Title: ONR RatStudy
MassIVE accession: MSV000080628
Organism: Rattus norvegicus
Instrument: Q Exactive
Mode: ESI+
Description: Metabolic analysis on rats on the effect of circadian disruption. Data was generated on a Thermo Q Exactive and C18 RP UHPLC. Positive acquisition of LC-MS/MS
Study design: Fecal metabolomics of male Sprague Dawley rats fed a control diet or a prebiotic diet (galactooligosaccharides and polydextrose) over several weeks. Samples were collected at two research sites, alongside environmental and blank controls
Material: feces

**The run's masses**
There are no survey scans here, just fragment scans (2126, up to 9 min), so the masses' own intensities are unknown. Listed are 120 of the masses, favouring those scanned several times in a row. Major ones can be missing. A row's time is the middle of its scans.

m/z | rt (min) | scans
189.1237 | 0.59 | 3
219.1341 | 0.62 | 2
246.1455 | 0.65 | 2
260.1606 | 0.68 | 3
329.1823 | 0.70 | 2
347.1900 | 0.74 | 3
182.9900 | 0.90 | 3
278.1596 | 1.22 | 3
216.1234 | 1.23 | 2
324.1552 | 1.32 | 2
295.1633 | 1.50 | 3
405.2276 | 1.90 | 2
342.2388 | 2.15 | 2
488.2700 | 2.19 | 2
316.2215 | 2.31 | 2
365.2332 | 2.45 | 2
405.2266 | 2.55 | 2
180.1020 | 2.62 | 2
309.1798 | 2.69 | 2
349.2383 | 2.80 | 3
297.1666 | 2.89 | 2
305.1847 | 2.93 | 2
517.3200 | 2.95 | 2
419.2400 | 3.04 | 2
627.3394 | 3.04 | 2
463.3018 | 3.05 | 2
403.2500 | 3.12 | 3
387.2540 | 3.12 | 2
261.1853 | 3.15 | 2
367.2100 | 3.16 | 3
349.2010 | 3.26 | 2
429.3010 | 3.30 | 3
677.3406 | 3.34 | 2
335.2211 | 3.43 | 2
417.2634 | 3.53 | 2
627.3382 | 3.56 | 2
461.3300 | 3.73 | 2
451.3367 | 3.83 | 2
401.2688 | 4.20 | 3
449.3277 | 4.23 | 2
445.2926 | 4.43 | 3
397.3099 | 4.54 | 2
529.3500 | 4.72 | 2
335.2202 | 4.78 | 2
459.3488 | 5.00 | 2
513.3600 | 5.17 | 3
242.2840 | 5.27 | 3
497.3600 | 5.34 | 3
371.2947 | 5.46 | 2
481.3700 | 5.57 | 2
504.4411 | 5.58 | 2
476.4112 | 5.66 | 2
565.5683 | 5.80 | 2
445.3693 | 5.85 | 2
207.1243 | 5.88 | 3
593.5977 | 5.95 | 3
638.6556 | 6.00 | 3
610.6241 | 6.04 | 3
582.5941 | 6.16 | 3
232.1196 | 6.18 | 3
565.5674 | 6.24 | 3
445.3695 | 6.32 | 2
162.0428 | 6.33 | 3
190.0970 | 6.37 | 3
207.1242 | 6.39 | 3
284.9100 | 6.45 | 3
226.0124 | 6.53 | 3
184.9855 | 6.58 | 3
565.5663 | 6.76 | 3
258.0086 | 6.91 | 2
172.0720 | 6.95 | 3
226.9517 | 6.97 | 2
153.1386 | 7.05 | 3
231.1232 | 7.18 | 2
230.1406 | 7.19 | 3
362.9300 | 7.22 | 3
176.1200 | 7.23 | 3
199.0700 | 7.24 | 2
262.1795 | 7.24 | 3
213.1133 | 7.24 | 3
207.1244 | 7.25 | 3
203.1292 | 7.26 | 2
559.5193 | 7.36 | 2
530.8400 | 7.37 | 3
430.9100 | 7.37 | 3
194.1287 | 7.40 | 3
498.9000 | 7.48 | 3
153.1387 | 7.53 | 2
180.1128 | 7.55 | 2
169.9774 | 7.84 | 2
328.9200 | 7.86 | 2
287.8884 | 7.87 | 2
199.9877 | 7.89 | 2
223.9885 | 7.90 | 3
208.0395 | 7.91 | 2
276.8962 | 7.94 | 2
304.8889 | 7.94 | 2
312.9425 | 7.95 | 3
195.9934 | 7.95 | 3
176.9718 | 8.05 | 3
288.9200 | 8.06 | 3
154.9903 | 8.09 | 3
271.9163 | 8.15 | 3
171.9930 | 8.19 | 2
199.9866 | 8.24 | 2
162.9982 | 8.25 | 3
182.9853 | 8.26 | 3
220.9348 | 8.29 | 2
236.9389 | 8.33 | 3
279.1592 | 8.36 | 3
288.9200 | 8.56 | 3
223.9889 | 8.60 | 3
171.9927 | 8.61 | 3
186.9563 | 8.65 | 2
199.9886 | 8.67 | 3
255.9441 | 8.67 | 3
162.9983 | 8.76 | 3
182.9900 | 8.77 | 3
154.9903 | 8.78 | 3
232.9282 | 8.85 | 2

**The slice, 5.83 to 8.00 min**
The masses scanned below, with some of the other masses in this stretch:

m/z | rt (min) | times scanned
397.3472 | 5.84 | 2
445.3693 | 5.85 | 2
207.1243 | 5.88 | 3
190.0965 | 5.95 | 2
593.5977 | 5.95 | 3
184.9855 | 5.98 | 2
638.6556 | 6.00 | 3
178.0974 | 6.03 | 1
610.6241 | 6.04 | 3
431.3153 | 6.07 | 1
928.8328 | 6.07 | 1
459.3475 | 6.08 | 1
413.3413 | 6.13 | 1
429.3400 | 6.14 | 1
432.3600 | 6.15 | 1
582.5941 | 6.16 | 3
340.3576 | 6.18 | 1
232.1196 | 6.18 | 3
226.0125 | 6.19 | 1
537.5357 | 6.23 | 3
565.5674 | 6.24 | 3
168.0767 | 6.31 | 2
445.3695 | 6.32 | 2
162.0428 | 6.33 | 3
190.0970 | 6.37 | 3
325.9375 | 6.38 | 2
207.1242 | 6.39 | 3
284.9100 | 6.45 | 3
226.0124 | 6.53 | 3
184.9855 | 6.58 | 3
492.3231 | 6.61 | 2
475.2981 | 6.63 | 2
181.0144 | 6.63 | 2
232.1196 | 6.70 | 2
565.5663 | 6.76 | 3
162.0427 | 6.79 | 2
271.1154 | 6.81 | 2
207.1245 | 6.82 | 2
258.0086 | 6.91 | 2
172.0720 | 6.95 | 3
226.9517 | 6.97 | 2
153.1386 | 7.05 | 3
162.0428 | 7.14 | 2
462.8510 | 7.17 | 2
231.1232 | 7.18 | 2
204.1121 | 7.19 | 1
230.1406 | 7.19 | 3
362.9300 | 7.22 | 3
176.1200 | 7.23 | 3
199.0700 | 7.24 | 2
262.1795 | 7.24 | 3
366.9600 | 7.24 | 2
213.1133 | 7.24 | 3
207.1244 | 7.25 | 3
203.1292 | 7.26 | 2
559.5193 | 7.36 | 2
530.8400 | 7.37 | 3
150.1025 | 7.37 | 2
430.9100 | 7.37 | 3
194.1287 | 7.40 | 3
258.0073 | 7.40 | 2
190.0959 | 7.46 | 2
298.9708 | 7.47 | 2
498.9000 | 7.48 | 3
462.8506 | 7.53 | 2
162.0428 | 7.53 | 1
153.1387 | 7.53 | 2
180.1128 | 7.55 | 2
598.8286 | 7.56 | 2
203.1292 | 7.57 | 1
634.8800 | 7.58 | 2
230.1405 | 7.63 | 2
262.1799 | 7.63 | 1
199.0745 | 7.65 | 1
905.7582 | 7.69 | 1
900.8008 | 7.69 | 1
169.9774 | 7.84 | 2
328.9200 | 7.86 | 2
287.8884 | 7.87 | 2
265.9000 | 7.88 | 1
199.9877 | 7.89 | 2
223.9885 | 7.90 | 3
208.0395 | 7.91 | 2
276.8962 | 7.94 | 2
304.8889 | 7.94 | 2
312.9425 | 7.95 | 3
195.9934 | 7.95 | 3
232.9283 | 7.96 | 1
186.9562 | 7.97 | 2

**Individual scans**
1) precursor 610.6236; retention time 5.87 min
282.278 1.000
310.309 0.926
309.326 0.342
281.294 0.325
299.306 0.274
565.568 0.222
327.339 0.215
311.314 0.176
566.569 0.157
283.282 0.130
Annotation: Precursor loses C2H7N to 565.568. Ranked ion formulas (unconfirmed): C38H80N3O2+, score 0.36. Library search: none.

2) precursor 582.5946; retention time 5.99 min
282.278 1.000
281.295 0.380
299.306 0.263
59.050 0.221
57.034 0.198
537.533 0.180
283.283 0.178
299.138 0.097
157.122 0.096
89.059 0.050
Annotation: Tentatively N-[2-(hexadecanoylamino)ethyl]octadecanamide, CCCCCCCCCCCCCCCCCC(=O)NCCNC(=O)CCCCCCCCCCCCCCC or a related isomer (C36H72N2O2, [M+NH4]+). Estimated probability 0.64.
Assigned peaks: 57.034 = C3H5O+ | 59.050 = C3H7O+ | 157.122 = C9H17O2+ | 281.295 = C18H37N2+ | 282.278 = C18H36NO+ | 299.306 = C18H39N2O+ | 537.533 = C34H69N2O2+

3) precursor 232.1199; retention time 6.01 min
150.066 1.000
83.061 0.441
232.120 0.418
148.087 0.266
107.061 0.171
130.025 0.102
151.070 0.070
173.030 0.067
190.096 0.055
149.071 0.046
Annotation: Ion C11H14N5O+, likely [M+H]+ of C11H13N5O; structure open. Estimated probability 0.84.
Assigned peaks: 83.061 = C4H7N2+ | 107.061 = C6H7N2+ | 148.087 = C8H10N3+ | 149.071 = C8H9N2O+ | 150.066 = C7H8N3O+ | 232.120 = C11H14N5O+ precursor

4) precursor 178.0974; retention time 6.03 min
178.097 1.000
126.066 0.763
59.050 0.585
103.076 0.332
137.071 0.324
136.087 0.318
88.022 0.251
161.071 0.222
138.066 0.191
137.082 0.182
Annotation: Ion formula C9H12N3O+; adduct and structure open. Estimated probability 0.97.
Assigned peaks: 59.050 = C3H7O+ | 126.066 = C5H8N3O+ | 136.087 = C7H10N3+ | 137.071 = C7H9N2O+ | 138.066 = C6H8N3O+ | 161.071 = C9H9N2O+ | 178.097 = C9H12N3O+ precursor

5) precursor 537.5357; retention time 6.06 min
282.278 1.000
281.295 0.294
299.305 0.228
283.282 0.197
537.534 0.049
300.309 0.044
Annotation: Tentatively N-[2-(hexadecanoylamino)ethyl]hexadecanamide, CCCCCCCCCCCCCCCC(=O)NCCNC(=O)CCCCCCCCCCCCCCC or a related isomer (C34H68N2O2, [M+H]+). Estimated probability 0.68.
Assigned peaks: 281.295 = C18H37N2+ | 282.278 = C18H36NO+ | 299.305 = C18H39N2O+ | 537.534 = C34H69N2O2+ precursor

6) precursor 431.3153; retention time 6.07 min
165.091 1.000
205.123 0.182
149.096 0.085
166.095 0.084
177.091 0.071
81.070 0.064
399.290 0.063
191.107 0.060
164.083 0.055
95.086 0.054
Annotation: Ion C27H43O4+, likely [M+H]+ of C27H42O4; structure open. Estimated probability 0.79. Likely class: Prenol lipids.
Chance of each structure for C27H42O4 [M+H]+: COC(=O)CCC(C)=CCCC(C)CCCC1(C)CCc2c(C)c(O)c(C)c(C)c2O1 (in silico) (0.09) | Cc1c(C)c2c(c(C)c1OCCC(=O)O)CCC(C)(C=CCC(C)CCCC(C)C)O2 (0.06) | CCCCCCCC=CC1(C)CCc2c(C)c(OCCCCC(=O)O)c(C)c(C)c2O1 (0.04) | something else (0.81)
Assigned peaks: 81.070 = C6H9+ | 95.086 = C7H11+ | 149.096 = C10H13O+ | 165.091 = C10H13O2+ | 177.091 = C11H13O2+ | 191.107 = C12H15O2+ | 205.123 = C13H17O2+ | 399.290 = C26H39O3+

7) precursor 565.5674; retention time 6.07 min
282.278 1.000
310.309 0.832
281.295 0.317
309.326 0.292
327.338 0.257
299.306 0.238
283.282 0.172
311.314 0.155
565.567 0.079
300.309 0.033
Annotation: Elutes with scan 2, and the two masses fit one molecule, C36H72N2O2, as [M+NH4]+ there and [M+H]+ here. Likely N-[2-(hexadecanoylamino)ethyl]octadecanamide, CCCCCCCCCCCCCCCCCC(=O)NCCNC(=O)CCCCCCCCCCCCCCC or a close isomer (C36H72N2O2, [M+H]+). Estimated probability 0.73. Likely class: Fatty Acyls.
Assigned peaks: 281.295 = C18H37N2+ | 282.278 = C18H36NO+ | 299.306 = C18H39N2O+ | 309.326 = C20H41N2+ | 310.309 = C20H40NO+ | 327.338 = C20H43N2O+ | 565.567 = C36H73N2O2+ precursor

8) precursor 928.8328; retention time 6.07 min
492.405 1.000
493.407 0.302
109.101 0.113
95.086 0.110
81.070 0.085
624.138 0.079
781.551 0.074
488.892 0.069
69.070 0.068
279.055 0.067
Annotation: Tentative composition C59H110NO6+. Estimated probability 0.86. Likely class: Glycerolipids.
Assigned peaks: 69.070 = C5H9+ | 81.070 = C6H9+ | 95.086 = C7H11+ | 109.101 = C8H13+ | 492.405 = C30H54NO4+

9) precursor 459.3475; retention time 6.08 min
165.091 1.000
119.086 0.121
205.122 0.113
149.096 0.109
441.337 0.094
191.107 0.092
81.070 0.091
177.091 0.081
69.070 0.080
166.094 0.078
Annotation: Ion formula C29H47O4+; adduct and structure open. Estimated probability 1.00. Likely class: Prenol lipids.
Assigned peaks: 69.070 = C5H9+ | 81.070 = C6H9+ | 119.086 = C9H11+ | 149.096 = C10H13O+ | 165.091 = C10H13O2+ | 177.091 = C11H13O2+ | 191.107 = C12H15O2+ | 205.122 = C13H17O2+ | 441.337 = C29H45O3+

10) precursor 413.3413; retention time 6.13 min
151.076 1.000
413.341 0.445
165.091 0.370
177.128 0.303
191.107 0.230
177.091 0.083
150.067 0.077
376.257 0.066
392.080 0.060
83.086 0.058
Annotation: Tentatively CC(C)=CCCC(C)CCCC(C)=CCCC1(C)CCc2cc(O)c(C)c(C)c2O1 or a related isomer (C28H44O2, [M+H]+). Estimated probability 0.50. Likely class: Prenol lipids.
Chance of each structure for C28H44O2 [M+H]+: CC(C)=CCCC(C)CCCC(C)=CCCC1(C)CCc2cc(O)c(C)c(C)c2O1 (0.30) | CC(=CCCC1(C)CCc2c(C)c(O)cc(C)c2O1)CCC=C(C)CCCC(C)C (0.18) | C=CC(C(C)CCC=C(C)CCCC(C)C)C1(C)CCc2c(C)c(O)cc(C)c2O1 (0.04) | something else (0.48)
Assigned peaks: 83.086 = C6H11+ | 151.076 = C9H11O2+ | 165.091 = C10H13O2+ | 177.091 = C11H13O2+ | 177.128 = C12H17O+ | 191.107 = C12H15O2+ | 413.341 = C28H45O2+ precursor

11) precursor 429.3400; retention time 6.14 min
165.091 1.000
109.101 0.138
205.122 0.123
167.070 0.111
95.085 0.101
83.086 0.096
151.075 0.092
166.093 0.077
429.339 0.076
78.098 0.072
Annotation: Tentative composition C28H45O3+. Estimated probability 0.53.
Assigned peaks: 83.086 = C6H11+ | 95.085 = C7H11+ | 109.101 = C8H13+ | 151.075 = C9H11O2+ | 165.091 = C10H13O2+ | 167.070 = C9H11O3+ | 205.122 = C13H17O2+ | 429.339 = C28H45O3+ precursor

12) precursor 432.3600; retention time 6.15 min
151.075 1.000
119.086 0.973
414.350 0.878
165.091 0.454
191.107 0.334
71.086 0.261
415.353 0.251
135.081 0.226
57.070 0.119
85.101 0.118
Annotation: Precursor loses H2O to 414.350. Ranked ion formulas (unconfirmed): C26H46N3O2+, score 0.83. The first would be C26H45N3O2 as [M+H]+. Assuming C26H46N3O2+: assigned ions: 414.350 C26H44N3O+, 191.107 C12H15O2+, 165.091 C10H13O2+, 151.075 C9H11O2+, 135.081 C9H11O+, 119.086 C9H11+, 85.101 C6H13+, 71.086 C5H11+, 57.070 C4H9+. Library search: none.

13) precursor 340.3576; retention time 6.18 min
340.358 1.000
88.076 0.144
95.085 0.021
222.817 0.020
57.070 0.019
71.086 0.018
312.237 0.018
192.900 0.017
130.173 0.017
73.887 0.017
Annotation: Ion C22H46NO+, likely [M+H]+ of C22H45NO; structure open. Estimated probability 0.92.
Assigned peaks: 57.070 = C4H9+ | 71.086 = C5H11+ | 88.076 = C4H10NO+ | 95.085 = C7H11+ | 340.358 = C22H46NO+ precursor

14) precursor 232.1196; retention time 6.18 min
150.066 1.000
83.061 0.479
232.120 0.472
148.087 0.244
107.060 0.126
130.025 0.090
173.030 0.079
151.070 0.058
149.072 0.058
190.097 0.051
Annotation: Ion C11H14N5O+, likely [M+H]+ of C11H13N5O; structure open. Estimated probability 0.84.
Assigned peaks: 83.061 = C4H7N2+ | 107.060 = C6H7N2+ | 148.087 = C8H10N3+ | 149.072 = C8H9N2O+ | 150.066 = C7H8N3O+ | 190.097 = C10H12N3O+ | 232.120 = C11H14N5O+ precursor

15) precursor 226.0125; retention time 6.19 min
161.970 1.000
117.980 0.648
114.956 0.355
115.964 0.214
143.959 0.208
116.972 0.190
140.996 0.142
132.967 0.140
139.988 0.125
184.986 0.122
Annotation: Likely inorganic or metal-containing ion. Estimated probability 0.80.

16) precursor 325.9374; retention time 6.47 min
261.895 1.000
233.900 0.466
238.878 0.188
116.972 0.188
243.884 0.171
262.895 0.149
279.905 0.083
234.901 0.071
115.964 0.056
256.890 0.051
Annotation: Likely inorganic or metal-containing ion. Estimated probability 0.80.

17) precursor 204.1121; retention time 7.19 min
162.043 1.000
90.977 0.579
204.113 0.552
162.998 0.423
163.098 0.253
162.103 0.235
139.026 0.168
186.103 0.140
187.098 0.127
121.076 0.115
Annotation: Tentative composition C11H14N3O+. The call may need more than this one scan.

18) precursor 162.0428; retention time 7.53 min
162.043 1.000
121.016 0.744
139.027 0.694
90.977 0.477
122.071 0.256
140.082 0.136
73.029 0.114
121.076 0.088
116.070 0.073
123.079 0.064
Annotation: No confident formula. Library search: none.

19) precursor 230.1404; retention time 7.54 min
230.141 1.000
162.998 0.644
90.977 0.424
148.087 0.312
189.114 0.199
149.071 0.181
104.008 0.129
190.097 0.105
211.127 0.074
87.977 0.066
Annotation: Ion formula C12H16N5+; adduct and structure open. This scan alone may not settle the call.

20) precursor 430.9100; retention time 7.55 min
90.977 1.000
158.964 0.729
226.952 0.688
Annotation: Likely salt cluster ion. Estimated probability 0.80.

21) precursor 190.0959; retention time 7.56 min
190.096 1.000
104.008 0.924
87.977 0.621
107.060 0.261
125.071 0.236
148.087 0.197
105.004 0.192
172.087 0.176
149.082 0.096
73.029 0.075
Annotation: Fragments with one fitting formula: 107.060 C6H7N2+. No confident formula. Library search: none.

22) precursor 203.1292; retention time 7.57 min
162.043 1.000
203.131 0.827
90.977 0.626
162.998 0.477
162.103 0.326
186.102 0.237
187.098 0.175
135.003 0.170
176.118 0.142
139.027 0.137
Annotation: Precursor loses NH3 to 186.102, HCN to 176.118. No confident formula. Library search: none.

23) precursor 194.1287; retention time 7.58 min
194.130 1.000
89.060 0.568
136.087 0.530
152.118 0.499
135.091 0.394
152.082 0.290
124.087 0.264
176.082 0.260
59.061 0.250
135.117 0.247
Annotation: Tentative composition C10H16N3O+. This scan alone may not settle the call. Estimated probability 0.90.
Assigned peaks: 59.061 = C2H7N2+ | 124.087 = C6H10N3+ | 135.091 = C8H11N2+ | 136.087 = C7H10N3+ | 152.082 = C7H10N3O+ | 152.118 = C8H14N3+ | 194.130 = C10H16N3O+ precursor

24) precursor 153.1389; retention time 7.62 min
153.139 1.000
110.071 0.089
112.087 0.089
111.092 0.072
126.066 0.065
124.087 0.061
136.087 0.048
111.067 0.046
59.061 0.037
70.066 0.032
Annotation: Tentative composition C9H17N2+.

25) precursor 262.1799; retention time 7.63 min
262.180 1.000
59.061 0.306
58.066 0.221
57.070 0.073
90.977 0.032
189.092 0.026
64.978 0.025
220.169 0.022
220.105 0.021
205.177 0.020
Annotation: Ion formula C16H24NO2+; adduct and structure open. This scan alone may not settle the call.

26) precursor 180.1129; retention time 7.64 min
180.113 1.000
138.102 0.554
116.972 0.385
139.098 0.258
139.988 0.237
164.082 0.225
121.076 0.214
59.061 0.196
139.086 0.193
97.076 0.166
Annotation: Tentative composition C9H14N3O+. Estimated probability 0.75.
Assigned peaks: 59.061 = C2H7N2+ | 97.076 = C5H9N2+ | 121.076 = C7H9N2+ | 138.102 = C7H12N3+ | 139.086 = C7H11N2O+ | 164.082 = C8H10N3O+ | 180.113 = C9H14N3O+ precursor

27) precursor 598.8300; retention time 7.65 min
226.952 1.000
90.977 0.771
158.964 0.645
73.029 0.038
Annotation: Likely inorganic or metal-containing ion. Estimated probability 0.80.

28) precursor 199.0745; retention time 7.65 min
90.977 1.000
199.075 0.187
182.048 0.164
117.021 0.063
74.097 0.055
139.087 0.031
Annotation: Precursor loses NH3 to 182.048. Fragments with one fitting formula: 74.097 C4H12N+. No confident formula. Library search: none.

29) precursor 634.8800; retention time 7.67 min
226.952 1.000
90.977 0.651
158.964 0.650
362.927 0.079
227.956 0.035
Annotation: Likely salt cluster ion. Estimated probability 0.80.

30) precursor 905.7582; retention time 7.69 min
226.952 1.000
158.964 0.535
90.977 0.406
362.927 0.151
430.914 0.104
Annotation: Ion formula C57H102NaO6+; adduct and structure open. Another ion of the same compound would help confirm this. Some main peaks are unassigned, so the spectrum may be mixed.

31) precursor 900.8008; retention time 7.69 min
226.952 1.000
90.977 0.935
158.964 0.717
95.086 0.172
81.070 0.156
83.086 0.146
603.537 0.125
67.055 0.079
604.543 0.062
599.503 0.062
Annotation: Ion formula C57H106NO6+; adduct and structure open. Some main peaks are unassigned, so the spectrum may be mixed.

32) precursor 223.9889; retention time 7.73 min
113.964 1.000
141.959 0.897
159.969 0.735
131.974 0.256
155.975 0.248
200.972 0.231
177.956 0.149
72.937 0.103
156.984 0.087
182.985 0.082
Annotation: Likely inorganic or metal-containing ion. Estimated probability 0.80.

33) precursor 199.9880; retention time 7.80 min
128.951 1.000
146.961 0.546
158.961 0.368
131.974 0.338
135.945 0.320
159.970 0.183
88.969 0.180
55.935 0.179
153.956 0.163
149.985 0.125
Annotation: Likely inorganic or metal-containing ion. Estimated probability 0.80.

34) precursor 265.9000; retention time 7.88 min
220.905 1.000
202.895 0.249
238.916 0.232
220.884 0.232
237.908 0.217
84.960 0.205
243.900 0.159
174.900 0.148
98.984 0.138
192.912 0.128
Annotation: Likely inorganic or metal-containing ion. Estimated probability 0.80.

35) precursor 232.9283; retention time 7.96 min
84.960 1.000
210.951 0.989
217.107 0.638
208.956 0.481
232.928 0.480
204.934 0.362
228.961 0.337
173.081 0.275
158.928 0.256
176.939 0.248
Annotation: Likely inorganic or metal-containing ion. Estimated probability 0.80.

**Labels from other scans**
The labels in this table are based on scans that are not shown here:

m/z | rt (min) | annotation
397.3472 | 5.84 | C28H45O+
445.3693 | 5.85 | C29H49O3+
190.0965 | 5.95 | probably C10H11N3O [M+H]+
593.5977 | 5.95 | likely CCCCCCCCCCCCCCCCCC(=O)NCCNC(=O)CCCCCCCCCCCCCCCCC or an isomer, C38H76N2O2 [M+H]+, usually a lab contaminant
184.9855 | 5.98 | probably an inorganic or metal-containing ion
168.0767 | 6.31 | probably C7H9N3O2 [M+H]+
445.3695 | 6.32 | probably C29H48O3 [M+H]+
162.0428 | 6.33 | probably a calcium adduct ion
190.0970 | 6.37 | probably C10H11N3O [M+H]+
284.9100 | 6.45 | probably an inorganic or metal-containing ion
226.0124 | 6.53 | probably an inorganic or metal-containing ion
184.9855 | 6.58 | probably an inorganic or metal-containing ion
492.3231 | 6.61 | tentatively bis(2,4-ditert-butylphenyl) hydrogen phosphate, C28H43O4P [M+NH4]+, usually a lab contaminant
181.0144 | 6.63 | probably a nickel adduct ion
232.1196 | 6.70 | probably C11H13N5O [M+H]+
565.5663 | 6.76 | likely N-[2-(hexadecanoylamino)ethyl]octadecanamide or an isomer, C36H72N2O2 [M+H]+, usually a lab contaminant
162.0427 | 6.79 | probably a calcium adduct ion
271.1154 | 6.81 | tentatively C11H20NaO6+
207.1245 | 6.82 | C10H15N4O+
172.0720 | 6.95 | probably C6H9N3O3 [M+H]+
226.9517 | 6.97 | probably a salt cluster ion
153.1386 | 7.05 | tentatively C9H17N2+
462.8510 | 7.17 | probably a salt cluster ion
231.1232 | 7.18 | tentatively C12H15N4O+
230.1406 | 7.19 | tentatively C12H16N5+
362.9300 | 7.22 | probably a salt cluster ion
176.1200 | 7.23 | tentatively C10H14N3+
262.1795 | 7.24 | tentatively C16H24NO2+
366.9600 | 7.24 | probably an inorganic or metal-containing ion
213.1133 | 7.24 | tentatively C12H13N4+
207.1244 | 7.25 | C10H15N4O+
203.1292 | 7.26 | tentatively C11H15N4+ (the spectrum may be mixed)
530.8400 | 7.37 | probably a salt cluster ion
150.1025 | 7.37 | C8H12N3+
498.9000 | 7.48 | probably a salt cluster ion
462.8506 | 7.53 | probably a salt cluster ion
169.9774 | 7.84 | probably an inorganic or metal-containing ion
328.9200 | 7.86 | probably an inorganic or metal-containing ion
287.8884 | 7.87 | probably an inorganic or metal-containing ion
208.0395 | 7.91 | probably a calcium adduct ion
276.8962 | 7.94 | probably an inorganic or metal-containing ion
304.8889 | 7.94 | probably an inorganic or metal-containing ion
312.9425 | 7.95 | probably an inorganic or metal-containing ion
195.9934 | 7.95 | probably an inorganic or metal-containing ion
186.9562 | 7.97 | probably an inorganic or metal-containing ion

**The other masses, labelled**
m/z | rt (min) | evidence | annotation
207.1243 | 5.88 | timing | probably [M+NH4]+ of the molecule that gives 190.0965 (C10H11N3O)
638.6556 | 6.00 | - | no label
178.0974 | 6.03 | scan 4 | C9H12N3O+
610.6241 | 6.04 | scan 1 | no label
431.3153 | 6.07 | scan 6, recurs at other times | probably C27H42O4 [M+H]+ (perhaps background, or a peak's tail)
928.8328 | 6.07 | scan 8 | tentatively C59H110NO6+
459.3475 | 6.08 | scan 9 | C29H47O4+
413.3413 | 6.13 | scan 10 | tentatively CC(C)=CCCC(C)CCCC(C)=CCCC1(C)CCc2cc(O)c(C)c(C)c2O1 or an isomer, C28H44O2 [M+H]+
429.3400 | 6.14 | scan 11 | tentatively C28H45O3+
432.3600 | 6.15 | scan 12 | no label
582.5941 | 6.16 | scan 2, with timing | probably [M+NH4]+ of the molecule that gives 565.5674 (likely N-[2-(hexadecanoylamino)ethyl]octadecanamide or an isomer), usually a lab contaminant
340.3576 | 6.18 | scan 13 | probably C22H45NO [M+H]+
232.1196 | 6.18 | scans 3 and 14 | probably C11H13N5O [M+H]+
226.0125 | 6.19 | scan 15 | probably an inorganic or metal-containing ion
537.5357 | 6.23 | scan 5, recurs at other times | tentatively N-[2-(hexadecanoylamino)ethyl]hexadecanamide or an isomer, C34H68N2O2 [M+H]+, usually a lab contaminant (perhaps background, or a peak's tail)
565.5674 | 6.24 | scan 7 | likely N-[2-(hexadecanoylamino)ethyl]octadecanamide or an isomer, C36H72N2O2 [M+H]+, usually a lab contaminant
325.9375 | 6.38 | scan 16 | probably an inorganic or metal-containing ion
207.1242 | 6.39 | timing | probably [M+NH4]+ of the molecule that gives 190.0970 (C10H11N3O)
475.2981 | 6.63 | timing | probably [M+H]+ of the molecule that gives 492.3231 (C28H43O4P), usually a lab contaminant
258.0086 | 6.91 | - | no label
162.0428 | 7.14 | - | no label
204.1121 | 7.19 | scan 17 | tentatively C11H14N3O+
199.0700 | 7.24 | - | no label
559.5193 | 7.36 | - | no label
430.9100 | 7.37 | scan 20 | probably a salt cluster ion
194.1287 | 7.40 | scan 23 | tentatively C10H16N3O+
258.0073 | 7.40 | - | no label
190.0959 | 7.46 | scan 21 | no label
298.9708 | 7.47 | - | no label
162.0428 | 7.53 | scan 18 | no label
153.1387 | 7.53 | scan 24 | tentatively C9H17N2+
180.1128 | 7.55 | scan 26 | tentatively C9H14N3O+
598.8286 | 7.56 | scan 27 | probably an inorganic or metal-containing ion
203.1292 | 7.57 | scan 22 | no label
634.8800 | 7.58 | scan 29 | probably a salt cluster ion
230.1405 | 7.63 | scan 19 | probably C12H16N5+
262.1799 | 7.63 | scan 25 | probably C16H24NO2+
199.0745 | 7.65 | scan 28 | no label
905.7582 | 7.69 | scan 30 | probably C57H102NaO6+ (the spectrum may be mixed)
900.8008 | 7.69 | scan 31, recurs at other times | probably C57H106NO6+ (the spectrum may be mixed) (perhaps background, or a peak's tail)
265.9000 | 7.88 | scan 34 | probably an inorganic or metal-containing ion
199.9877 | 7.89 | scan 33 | probably an inorganic or metal-containing ion
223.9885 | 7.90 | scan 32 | probably an inorganic or metal-containing ion
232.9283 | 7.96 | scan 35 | probably an inorganic or metal-containing ion

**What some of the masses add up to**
- At 5.95 min, 2 masses probably come from one molecule, C10H11N3O: 190.0965 [M+H]+ and 207.1243 [M+NH4]+.
- At 6.24 min, 2 masses probably come from one molecule, likely N-[2-(hexadecanoylamino)ethyl]octadecanamide or an isomer (C36H72N2O2), usually a lab contaminant: 565.5674 [M+H]+ and 582.5941 [M+NH4]+.
- At 6.37 min, 2 masses probably come from one molecule, C10H11N3O: 190.0970 [M+H]+ and 207.1242 [M+NH4]+.
- At 6.61 min, 2 masses probably come from one molecule, tentatively bis(2,4-ditert-butylphenyl) hydrogen phosphate (C28H43O4P), usually a lab contaminant: 492.3231 [M+NH4]+ and 475.2981 [M+H]+.